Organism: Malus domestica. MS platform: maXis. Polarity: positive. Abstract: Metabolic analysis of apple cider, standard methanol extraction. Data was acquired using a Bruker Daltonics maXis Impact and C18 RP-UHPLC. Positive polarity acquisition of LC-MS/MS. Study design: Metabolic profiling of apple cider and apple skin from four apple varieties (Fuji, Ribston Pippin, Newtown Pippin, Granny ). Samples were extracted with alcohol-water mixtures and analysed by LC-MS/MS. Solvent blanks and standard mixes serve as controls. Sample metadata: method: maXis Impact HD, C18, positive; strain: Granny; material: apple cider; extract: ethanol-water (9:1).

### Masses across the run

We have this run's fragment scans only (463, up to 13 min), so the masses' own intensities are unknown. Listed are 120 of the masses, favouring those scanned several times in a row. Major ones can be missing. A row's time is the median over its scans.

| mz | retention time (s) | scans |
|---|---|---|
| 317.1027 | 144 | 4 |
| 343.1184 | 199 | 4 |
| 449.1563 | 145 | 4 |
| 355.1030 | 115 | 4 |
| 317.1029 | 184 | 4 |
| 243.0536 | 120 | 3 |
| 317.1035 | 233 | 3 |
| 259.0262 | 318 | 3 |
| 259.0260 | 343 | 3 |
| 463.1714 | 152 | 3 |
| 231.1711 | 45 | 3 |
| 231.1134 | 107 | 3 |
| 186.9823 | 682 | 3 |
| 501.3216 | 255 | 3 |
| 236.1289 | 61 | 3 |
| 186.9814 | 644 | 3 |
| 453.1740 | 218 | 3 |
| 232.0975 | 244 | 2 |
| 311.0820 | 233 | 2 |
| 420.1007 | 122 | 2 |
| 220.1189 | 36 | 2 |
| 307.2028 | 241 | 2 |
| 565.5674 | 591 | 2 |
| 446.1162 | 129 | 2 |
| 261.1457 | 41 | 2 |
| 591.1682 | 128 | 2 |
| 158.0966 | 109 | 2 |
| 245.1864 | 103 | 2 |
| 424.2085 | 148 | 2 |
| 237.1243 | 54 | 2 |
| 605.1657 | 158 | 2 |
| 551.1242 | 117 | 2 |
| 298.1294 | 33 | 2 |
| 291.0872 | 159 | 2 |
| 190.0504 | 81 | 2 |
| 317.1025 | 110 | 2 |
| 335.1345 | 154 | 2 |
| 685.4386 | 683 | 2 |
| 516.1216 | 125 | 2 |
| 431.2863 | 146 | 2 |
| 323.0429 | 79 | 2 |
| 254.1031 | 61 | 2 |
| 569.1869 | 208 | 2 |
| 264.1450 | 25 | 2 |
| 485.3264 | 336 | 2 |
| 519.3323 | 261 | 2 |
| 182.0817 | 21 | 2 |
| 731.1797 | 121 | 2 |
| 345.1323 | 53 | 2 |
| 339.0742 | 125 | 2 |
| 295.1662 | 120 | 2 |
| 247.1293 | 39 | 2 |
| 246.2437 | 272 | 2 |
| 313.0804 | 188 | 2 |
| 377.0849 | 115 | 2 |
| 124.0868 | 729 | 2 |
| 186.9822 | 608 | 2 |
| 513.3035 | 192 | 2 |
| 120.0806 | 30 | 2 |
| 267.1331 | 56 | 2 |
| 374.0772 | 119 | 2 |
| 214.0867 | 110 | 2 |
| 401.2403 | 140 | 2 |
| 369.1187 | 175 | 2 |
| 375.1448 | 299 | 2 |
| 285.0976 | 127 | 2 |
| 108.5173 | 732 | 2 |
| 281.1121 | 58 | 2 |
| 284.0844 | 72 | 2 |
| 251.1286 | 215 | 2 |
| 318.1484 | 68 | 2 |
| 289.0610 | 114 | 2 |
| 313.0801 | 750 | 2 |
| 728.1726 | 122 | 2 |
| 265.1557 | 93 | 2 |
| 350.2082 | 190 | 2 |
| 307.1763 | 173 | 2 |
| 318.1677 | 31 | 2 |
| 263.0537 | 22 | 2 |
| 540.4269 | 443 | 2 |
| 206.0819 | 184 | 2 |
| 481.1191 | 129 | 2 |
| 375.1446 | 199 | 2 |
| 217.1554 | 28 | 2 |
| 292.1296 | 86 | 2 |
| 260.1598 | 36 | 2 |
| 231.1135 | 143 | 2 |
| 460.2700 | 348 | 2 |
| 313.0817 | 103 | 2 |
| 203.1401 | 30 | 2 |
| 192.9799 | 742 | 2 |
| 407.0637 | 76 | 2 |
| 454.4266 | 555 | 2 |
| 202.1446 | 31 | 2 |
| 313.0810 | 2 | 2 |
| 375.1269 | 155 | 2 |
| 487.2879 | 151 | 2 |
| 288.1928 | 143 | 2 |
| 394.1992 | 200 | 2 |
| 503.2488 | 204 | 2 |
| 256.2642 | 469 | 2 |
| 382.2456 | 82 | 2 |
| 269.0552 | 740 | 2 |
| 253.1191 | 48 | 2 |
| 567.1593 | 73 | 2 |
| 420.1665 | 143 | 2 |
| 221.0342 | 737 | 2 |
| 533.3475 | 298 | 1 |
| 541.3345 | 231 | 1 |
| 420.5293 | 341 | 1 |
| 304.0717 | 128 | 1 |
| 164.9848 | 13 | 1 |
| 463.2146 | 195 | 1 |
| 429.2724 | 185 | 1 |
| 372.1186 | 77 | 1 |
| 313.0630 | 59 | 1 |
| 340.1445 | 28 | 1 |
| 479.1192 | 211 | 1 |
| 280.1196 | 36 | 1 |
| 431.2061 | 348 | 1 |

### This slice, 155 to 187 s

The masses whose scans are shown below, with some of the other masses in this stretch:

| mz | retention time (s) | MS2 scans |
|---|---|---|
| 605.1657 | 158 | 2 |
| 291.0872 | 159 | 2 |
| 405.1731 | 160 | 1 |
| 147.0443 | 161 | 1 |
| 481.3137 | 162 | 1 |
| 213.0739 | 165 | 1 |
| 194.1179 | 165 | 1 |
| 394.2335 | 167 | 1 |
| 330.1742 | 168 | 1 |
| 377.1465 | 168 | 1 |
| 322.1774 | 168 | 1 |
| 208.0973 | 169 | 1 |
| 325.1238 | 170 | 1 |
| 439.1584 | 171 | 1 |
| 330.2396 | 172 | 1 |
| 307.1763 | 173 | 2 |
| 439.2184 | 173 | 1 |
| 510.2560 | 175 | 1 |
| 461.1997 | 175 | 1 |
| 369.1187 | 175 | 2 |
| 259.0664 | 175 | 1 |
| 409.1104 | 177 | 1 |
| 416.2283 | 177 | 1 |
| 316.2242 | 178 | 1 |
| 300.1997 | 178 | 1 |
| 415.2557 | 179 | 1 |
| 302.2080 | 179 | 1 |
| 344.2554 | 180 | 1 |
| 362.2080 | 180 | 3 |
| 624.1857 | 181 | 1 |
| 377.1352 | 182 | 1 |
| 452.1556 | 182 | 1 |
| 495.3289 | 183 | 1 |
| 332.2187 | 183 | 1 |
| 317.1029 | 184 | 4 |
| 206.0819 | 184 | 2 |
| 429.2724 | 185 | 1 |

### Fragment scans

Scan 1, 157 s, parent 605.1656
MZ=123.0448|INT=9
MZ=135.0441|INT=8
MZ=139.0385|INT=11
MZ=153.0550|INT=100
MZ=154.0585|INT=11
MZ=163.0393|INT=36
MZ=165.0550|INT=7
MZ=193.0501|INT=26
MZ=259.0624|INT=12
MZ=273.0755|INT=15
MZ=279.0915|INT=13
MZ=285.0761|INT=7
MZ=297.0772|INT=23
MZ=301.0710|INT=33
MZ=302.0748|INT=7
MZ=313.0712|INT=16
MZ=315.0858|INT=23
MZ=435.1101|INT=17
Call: C32H29O12+; most likely C32H28O12 as [M+H]+. No structure assigned. Likely class: Flavonoids.
Peak assignments:
315.0858: C17H15O6+
313.0712: C17H13O6+
301.0710: C16H13O6+
285.0761: C16H13O5+
273.0755: C15H13O5+
193.0501: C10H9O4+
165.0550: C9H9O3+
163.0393: C9H7O3+
153.0550: C8H9O3+
139.0385: C7H7O3+
135.0441: C8H7O2+
123.0448: C7H7O2+

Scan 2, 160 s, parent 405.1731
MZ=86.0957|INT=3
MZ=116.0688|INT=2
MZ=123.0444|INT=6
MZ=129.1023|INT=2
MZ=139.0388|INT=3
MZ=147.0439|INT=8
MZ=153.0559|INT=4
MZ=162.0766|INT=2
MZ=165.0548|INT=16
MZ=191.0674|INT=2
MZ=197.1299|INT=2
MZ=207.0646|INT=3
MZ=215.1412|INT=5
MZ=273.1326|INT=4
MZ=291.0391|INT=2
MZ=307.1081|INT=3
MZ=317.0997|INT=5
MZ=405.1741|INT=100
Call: Small ions: 139.0388 C7H7O3+, 129.1023 C6H13N2O+, 123.0444 C7H7O2+, 86.0957 C5H12N+. Possible markers: 86.0957 (leucine or isoleucine immonium).

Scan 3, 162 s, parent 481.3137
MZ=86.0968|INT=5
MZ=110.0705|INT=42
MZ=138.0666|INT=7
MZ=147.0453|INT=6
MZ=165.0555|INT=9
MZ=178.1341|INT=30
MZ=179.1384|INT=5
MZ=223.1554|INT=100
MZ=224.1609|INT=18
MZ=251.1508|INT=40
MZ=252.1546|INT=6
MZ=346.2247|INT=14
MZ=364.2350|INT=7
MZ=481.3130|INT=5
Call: C23H41N6O5+; most likely C23H40N6O5 as [M+H]+. No structure assigned. Likely class: Polypeptides.
Candidates for C23H40N6O5 [M+H]+, with the chance of each:
0.06 CC(C)CC(NC(=O)C(N)Cc1cnc[nH]1)C(=O)NC(CC(C)C)C(=O)NC(C(=O)O)C(C)C (in silico)
0.04 CCC(C)C(NC(=O)C(N)Cc1cnc[nH]1)C(=O)NC(CC(C)C)C(=O)NC(C(=O)O)C(C)C (in silico)
0.90 not listed
Peak assignments:
481.3130: precursor
251.1508: C12H19N4O2+
223.1554: C11H19N4O+
178.1341: C10H16N3+
138.0666: C6H8N3O+
110.0705: C5H8N3+
86.0968: C5H12N+

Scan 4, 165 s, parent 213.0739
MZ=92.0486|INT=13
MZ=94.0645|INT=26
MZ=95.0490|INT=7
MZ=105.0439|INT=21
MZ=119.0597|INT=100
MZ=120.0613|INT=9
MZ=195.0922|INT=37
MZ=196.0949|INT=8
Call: Small ions: 119.0597 C7H7N2+, 105.0439 C6H5N2+, 95.0490 C6H7O+, 94.0645 C6H8N+, 92.0486 C6H6N+.

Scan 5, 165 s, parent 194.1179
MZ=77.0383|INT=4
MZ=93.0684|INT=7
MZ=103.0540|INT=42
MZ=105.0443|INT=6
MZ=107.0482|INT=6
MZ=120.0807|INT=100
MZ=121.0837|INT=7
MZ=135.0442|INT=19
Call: [M+H]+ of C11H15NO2; best candidate, uncertain: Ethyl L-phenylalanate, CCOC(=O)C(N)Cc1ccccc1.
Candidates for C11H15NO2 [M+H]+, with the chance of each:
0.62 Ethyl L-phenylalanate, CCOC(=O)C(N)Cc1ccccc1
0.38 not listed
Peak assignments:
135.0442: C8H7O2+ loss of C3H9N
120.0807: C8H10N+ loss of C3H6O2
107.0482: C7H7O+ loss of C4H9NO
103.0540: C8H7+ loss of C3H9NO2
77.0383: C6H5+

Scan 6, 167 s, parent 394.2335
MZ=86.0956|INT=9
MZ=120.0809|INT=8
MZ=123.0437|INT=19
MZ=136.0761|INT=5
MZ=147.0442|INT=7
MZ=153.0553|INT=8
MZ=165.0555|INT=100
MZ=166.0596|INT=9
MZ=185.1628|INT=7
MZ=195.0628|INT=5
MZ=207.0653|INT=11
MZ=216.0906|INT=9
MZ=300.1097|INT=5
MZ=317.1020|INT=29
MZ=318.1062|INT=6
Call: Composition C20H32N3O5+; not identified further. A better scan would help confirm this.

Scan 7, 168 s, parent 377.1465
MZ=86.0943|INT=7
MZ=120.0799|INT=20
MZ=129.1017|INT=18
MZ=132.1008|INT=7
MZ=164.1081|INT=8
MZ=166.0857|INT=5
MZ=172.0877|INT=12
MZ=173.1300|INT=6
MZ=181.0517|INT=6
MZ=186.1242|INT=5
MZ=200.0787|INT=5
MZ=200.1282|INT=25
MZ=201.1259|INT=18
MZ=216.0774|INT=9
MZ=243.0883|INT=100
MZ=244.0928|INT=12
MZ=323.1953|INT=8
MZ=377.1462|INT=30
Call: [M+H]+ of C17H20N4O6; best candidate, uncertain: Riboflavin, Cc1cc2nc3c(=O)[nH]c(=O)nc-3n(CC(O)C(O)C(O)CO)c2cc1C. Likely class: Pteridines and derivatives. A better scan would help confirm this.
Candidates for C17H20N4O6 [M+H]+, with the chance of each:
0.59 Riboflavin, Cc1cc2nc3c(=O)[nH]c(=O)nc-3n(CC(O)C(O)C(O)CO)c2cc1C
0.07 Cc1cc2nc3[nH]c(=O)n(CC(O)C(O)C(O)CO)c(=O)c3nc2cc1C
0.05 Cc1cc2nc(-c3nnco3)c(=O)n(CC(O)C(O)C(O)CO)c2cc1C
0.04 Cc1cccc2c1nc1c(=O)n(C)c(=O)nc-1n2CC(O)C(O)C(O)CO
0.25 not listed
Peak assignments:
377.1462: precursor
201.1259: C12H15N3+•
186.1242: C8H16N3O2+
166.0857: C9H12NO2+
132.1008: C6H14NO2+
129.1017: C6H13N2O+
120.0799: C8H10N+

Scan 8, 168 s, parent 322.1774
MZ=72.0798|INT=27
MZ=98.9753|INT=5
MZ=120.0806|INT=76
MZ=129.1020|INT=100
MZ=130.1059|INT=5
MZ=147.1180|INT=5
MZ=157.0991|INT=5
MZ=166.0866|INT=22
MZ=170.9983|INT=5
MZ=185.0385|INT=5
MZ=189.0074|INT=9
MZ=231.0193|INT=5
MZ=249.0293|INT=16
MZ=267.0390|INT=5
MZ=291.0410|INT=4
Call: C16H24N3O4+; most likely C16H23N3O4 as [M+H]+. No structure assigned.
Peak assignments:
166.0866: C9H12NO2+
129.1020: C6H13N2O+
120.0806: C8H10N+
72.0798: C4H10N+

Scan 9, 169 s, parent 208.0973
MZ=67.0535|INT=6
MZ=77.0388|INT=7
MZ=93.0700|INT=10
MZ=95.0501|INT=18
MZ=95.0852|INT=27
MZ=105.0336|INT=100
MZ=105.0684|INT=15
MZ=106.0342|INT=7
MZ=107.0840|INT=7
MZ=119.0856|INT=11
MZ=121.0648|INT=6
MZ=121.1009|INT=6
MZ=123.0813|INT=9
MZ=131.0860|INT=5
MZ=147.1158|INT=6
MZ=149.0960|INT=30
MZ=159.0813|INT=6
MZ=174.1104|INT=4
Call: Composition C11H14NO3+; not identified further.
Peak assignments:
149.0960: C10H13O+ loss of CHNO2
131.0860: C10H11+ loss of CH3NO3
121.1009: C9H13+ loss of C2HNO3
121.0648: C8H9O+ loss of C3H5NO2
119.0856: C9H11+ loss of C2H3NO3
105.0336: C7H5O+
95.0852: C7H11+
93.0700: C7H9+
77.0388: C6H5+
67.0535: C5H7+

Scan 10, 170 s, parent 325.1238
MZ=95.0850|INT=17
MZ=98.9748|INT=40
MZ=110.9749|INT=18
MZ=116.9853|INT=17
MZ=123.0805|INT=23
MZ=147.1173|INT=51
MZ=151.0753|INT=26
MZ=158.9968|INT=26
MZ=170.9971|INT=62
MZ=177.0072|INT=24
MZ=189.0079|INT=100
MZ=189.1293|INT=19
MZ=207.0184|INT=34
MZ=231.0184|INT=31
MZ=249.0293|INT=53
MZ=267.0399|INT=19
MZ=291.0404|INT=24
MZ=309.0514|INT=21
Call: Likely metal adduct ion.

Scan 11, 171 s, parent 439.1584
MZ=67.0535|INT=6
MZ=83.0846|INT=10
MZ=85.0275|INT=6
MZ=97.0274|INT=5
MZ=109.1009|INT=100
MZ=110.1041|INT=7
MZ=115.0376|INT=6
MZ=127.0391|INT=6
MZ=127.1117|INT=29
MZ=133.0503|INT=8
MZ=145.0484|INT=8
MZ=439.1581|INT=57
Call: C19H28NaO10+; most likely C19H28O10 as [M+Na]+. No structure assigned. This ion alone may not settle the call.
Peak assignments:
439.1581: precursor
145.0484: C6H9O4+
133.0503: C5H9O4+
127.1117: C8H15O+
127.0391: C6H7O3+
109.1009: C8H13+
97.0274: C5H5O2+
85.0275: C4H5O2+
83.0846: C6H11+
67.0535: C5H7+

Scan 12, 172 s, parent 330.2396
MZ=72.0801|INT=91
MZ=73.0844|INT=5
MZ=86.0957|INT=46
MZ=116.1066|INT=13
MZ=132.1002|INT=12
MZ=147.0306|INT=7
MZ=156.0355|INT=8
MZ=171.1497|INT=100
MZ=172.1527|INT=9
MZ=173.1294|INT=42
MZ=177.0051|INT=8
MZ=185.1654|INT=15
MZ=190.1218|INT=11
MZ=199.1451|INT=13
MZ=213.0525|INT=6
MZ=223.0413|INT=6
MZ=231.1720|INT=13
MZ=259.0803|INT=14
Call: C16H32N3O4+; most likely C16H31N3O4 as [M+H]+. No structure assigned.
Candidates for C16H31N3O4 [M+H]+, with the chance of each:
0.29 Val-Val-Leu, CC(C)CC(NC(=O)C(NC(=O)C(N)C(C)C)C(C)C)C(=O)O
0.18 Val-Val-Ile, CCC(C)C(NC(=O)C(NC(=O)C(N)C(C)C)C(C)C)C(=O)O
0.53 not listed
Peak assignments:
231.1720: C14H21N3+•
185.1654: C10H21N2O+
171.1497: C9H19N2O+
116.1066: C6H14NO+
86.0957: C5H12N+
72.0801: C4H10N+

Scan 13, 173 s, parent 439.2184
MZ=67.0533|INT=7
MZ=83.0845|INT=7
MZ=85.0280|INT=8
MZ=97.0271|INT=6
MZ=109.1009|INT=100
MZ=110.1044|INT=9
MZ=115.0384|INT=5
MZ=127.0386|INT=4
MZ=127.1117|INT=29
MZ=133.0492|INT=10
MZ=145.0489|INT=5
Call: C19H35O11+; most likely C19H34O11 as [M+H]+. No structure assigned. Likely class: Fatty Acyls.
Peak assignments:
145.0489: C6H9O4+
133.0492: C5H9O4+
127.1117: C8H15O+
127.0386: C6H7O3+
115.0384: C5H7O3+
109.1009: C8H13+
85.0280: C4H5O2+
83.0845: C6H11+
67.0533: C5H7+

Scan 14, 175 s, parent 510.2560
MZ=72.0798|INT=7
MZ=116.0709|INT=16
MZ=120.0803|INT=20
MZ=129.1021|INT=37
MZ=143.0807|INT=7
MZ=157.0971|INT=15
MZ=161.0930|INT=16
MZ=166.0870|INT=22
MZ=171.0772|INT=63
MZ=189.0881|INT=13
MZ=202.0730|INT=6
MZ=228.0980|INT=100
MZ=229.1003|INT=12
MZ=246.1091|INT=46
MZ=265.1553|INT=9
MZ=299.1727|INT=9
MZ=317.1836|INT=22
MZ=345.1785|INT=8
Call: C23H36N5O8+; most likely C23H35N5O8 as [M+H]+. No structure assigned. Likely class: Polypeptides.
Candidates for C23H35N5O8 [M+H]+, with the chance of each:
0.15 CC(C)C(NC(=O)CNC(=O)C(NC(=O)C(N)CO)C(C)O)C(=O)NC(Cc1ccccc1)C(=O)O (in silico)
0.85 not listed
Peak assignments:
265.1553: C14H21N2O3+
228.0980: C9H14N3O4+
166.0870: C9H12NO2+
157.0971: C7H13N2O2+
143.0807: C6H11N2O2+
129.1021: C6H13N2O+
120.0803: C8H10N+
116.0709: C5H10NO2+
72.0798: C4H10N+

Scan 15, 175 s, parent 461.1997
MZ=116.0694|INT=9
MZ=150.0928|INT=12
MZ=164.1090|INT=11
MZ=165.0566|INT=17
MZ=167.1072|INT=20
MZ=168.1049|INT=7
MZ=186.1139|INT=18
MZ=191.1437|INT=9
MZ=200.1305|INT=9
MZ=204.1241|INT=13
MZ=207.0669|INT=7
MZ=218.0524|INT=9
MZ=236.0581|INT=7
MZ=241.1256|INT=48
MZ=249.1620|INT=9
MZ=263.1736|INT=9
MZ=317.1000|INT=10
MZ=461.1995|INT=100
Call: Appears at about the same time as scan 13, and together they fit one molecule, C19H34O11, as [M+H]+ there and [M+Na]+ here. Without that clue: Small ions: 167.1072 C10H15O2+.

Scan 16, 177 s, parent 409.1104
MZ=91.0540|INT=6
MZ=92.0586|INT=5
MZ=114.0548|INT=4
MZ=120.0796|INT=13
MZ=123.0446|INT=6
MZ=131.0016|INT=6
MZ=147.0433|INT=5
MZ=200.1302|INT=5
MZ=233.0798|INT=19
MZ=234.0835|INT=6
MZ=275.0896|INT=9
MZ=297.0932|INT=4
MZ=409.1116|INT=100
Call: Small ions: 123.0446 C7H7O2+, 114.0548 C5H8NO2+, 91.0540 C7H7+. Possible markers: 91.0540 (benzyl or tropylium).

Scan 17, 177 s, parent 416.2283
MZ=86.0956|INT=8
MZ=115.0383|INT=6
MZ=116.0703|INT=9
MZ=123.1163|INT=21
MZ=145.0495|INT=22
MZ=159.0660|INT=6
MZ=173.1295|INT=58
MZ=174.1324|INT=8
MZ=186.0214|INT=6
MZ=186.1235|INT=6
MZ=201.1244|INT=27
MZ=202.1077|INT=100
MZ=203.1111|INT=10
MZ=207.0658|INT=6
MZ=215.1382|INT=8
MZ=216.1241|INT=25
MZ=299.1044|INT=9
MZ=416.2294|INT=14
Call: C20H34NO8+; most likely C20H33NO8 as [M+H]+. No structure assigned. A better scan would help confirm this.
Peak assignments:
416.2294: precursor
207.0658: C11H11O4+
202.1077: C9H16NO4+
145.0495: C6H9O4+
123.1163: C9H15+
116.0703: C5H10NO2+
115.0383: C5H7O3+
86.0956: C5H12N+

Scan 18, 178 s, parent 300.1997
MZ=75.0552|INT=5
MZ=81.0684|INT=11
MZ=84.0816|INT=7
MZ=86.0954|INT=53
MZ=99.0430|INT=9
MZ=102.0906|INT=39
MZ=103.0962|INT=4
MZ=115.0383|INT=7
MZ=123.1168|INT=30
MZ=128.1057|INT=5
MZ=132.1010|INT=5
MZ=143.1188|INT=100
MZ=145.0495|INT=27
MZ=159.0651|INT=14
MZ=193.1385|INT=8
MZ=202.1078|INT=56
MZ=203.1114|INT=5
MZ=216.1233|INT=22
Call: Small ions: 123.1168 C9H15+, 75.0552 C2H7N2O+.

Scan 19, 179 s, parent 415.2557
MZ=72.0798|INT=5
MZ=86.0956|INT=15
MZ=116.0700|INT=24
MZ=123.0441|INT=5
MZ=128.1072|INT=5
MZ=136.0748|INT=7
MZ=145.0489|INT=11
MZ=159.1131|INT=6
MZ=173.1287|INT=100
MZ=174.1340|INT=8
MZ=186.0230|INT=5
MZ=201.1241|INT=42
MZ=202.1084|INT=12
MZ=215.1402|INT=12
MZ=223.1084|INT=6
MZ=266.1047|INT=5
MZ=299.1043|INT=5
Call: C19H35N4O6+; most likely C19H34N4O6 as [M+H]+. No structure assigned.
Candidates for C19H34N4O6 [M+H]+, with the chance of each:
0.06 CC(C)CC(NC(=O)C(N)CO)C(=O)NC(C(=O)N1CCCC1C(=O)O)C(C)C (in silico)
0.05 CCC(C)C(NC(=O)C(N)CO)C(=O)NC(C(=O)N1CCCC1C(=O)O)C(C)C (in silico)
0.89 not listed
Peak assignments:
223.1084: C11H15N2O3+
173.1287: C8H17N2O2+
159.1131: C7H15N2O2+
145.0489: C6H9O4+
136.0748: C8H10NO+
128.1072: C7H14NO+
123.0441: C7H7O2+
116.0700: C5H10NO2+
86.0956: C5H12N+
72.0798: C4H10N+

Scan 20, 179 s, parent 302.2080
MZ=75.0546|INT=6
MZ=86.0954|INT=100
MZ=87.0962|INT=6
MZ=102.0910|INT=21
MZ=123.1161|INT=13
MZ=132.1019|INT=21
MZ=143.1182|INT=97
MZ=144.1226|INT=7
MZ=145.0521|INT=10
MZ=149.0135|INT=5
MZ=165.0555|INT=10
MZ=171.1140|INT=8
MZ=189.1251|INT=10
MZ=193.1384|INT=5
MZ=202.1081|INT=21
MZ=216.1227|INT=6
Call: C14H28N3O4+; most likely C14H27N3O4 as [M+H]+. No structure assigned.
Peak assignments:
216.1227: C10H18NO4+ loss of C4H10N2
202.1081: C9H16NO4+
143.1182: C7H15N2O+
132.1019: C6H14NO2+
123.1161: C9H15+
102.0910: C5H12NO+
86.0954: C5H12N+
75.0546: C2H7N2O+

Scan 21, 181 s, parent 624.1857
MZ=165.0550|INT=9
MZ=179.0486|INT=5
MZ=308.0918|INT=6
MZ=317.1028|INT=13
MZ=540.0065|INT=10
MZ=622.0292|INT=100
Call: Tentative composition C27H34N3O12S+. Much of the strong signal is not assigned to this ion.

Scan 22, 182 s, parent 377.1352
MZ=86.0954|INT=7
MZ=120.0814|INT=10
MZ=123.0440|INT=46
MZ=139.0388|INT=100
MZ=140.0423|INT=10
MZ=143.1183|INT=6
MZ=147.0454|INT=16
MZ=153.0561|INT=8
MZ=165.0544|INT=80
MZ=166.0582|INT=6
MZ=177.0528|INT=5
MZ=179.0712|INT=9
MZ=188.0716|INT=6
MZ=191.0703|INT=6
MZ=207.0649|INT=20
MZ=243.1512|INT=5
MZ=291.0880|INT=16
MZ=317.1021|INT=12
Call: Small ions: 143.1183 C7H15N2O+, 139.0388 C7H7O3+, 123.0440 C7H7O2+.

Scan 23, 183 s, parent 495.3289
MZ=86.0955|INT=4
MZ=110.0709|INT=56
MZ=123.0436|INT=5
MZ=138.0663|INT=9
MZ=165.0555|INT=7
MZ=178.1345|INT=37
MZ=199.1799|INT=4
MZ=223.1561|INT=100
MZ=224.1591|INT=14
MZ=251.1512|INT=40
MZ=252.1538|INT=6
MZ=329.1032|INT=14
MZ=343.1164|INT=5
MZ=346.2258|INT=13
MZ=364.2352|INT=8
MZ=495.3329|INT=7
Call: C24H43N6O5+; most likely C24H42N6O5 as [M+H]+. No structure assigned.
Peak assignments:
495.3329: precursor
346.2258: C23H28N3+
251.1512: C14H21NO3+•
199.1799: C11H23N2O+
178.1345: C10H16N3+
138.0663: C6H8N3O+
123.0436: C7H7O2+
110.0709: C5H8N3+
86.0955: C5H12N+

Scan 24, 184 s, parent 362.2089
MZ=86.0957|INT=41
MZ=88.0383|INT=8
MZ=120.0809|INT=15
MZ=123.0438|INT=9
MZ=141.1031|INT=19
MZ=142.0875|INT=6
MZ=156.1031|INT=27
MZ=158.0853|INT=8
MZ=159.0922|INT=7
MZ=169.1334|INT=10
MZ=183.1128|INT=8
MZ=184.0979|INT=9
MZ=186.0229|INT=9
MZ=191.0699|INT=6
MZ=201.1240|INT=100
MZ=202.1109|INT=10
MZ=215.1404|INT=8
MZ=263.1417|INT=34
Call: Tentative composition C19H28N3O4+.
Candidates for C19H27N3O4 [M+H]+, with the chance of each:
0.11 Val-Pro-Phe, CC(C)C(N)C(=O)N1CCCC1C(=O)NC(Cc1ccccc1)C(=O)O
0.89 not listed
Peak assignments:
263.1417: C17H17N3+•
201.1240: C9H17N2O3+
191.0699: C11H11O3+
183.1128: C9H15N2O2+
169.1334: C9H17N2O+
159.0922: C10H11N2+
123.0438: C7H7O2+
120.0809: C8H10N+
88.0383: C3H6NO2+
86.0957: C5H12N+

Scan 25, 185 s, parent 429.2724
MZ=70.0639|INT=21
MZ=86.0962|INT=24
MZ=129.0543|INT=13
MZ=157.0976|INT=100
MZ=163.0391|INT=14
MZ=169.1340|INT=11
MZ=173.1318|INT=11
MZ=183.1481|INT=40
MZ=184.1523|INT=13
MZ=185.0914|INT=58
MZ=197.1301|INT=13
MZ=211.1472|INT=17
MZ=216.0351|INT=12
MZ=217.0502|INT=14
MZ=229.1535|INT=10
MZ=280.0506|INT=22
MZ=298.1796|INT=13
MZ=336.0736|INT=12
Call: Composition C20H37N4O6+; not identified further.
Peak assignments:
298.1796: C19H24NO2+
229.1535: C11H21N2O3+
211.1472: C16H19+
185.0914: C8H13N2O3+
183.1481: C10H19N2O+
173.1318: C13H17+
169.1340: C9H17N2O+
163.0391: C9H7O3+
157.0976: C7H13N2O2+
129.0543: C6H9O3+
86.0962: C5H12N+

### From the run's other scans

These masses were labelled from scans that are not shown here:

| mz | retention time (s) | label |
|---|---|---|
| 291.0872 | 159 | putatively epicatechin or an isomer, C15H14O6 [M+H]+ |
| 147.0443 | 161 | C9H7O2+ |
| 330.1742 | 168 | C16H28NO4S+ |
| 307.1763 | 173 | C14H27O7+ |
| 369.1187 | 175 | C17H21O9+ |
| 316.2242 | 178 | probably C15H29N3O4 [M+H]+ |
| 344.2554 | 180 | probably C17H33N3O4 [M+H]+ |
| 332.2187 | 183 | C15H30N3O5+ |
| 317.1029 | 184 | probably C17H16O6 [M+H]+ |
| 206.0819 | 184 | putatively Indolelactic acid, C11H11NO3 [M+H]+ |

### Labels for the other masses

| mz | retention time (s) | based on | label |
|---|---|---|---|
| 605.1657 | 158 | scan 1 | probably C32H28O12 [M+H]+ |
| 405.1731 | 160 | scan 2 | no label |
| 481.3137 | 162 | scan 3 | probably C23H40N6O5 [M+H]+ |
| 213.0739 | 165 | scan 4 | no label |
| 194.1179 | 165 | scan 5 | tentatively Ethyl L-phenylalanate, C11H15NO2 [M+H]+ |
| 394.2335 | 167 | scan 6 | probably C20H32N3O5+ |
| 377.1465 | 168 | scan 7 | tentatively Riboflavin, C17H20N4O6 [M+H]+ |
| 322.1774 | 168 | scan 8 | probably C16H23N3O4 [M+H]+ |
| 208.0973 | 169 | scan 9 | C11H14NO3+ |
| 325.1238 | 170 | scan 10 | probably a metal adduct ion |
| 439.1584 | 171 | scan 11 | probably C19H28O10 [M+Na]+ |
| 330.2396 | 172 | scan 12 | probably C16H31N3O4 [M+H]+ |
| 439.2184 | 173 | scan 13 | probably C19H34O11 [M+H]+ |
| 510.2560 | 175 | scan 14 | probably C23H35N5O8 [M+H]+ |
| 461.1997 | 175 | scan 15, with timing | probably [M+Na]+ of the molecule that gives 439.2184 (C19H34O11) |
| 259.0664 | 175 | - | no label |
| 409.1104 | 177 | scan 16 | no label |
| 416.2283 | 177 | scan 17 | probably C20H33NO8 [M+H]+ |
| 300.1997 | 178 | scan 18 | no label |
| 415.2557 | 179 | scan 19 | probably C19H34N4O6 [M+H]+ |
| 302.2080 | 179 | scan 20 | probably C14H27N3O4 [M+H]+ |
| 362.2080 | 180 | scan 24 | tentatively C19H28N3O4+ |
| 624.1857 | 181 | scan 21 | tentatively C27H34N3O12S+ (the spectrum may be mixed) |
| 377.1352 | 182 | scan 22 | no label |
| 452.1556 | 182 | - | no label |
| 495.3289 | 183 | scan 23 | probably C24H42N6O5 [M+H]+ |
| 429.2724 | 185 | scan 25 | C20H37N4O6+ |

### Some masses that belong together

- At 173 s, 2 masses probably come from one molecule, C19H34O11: 439.2184 [M+H]+ and 461.1997 [M+Na]+.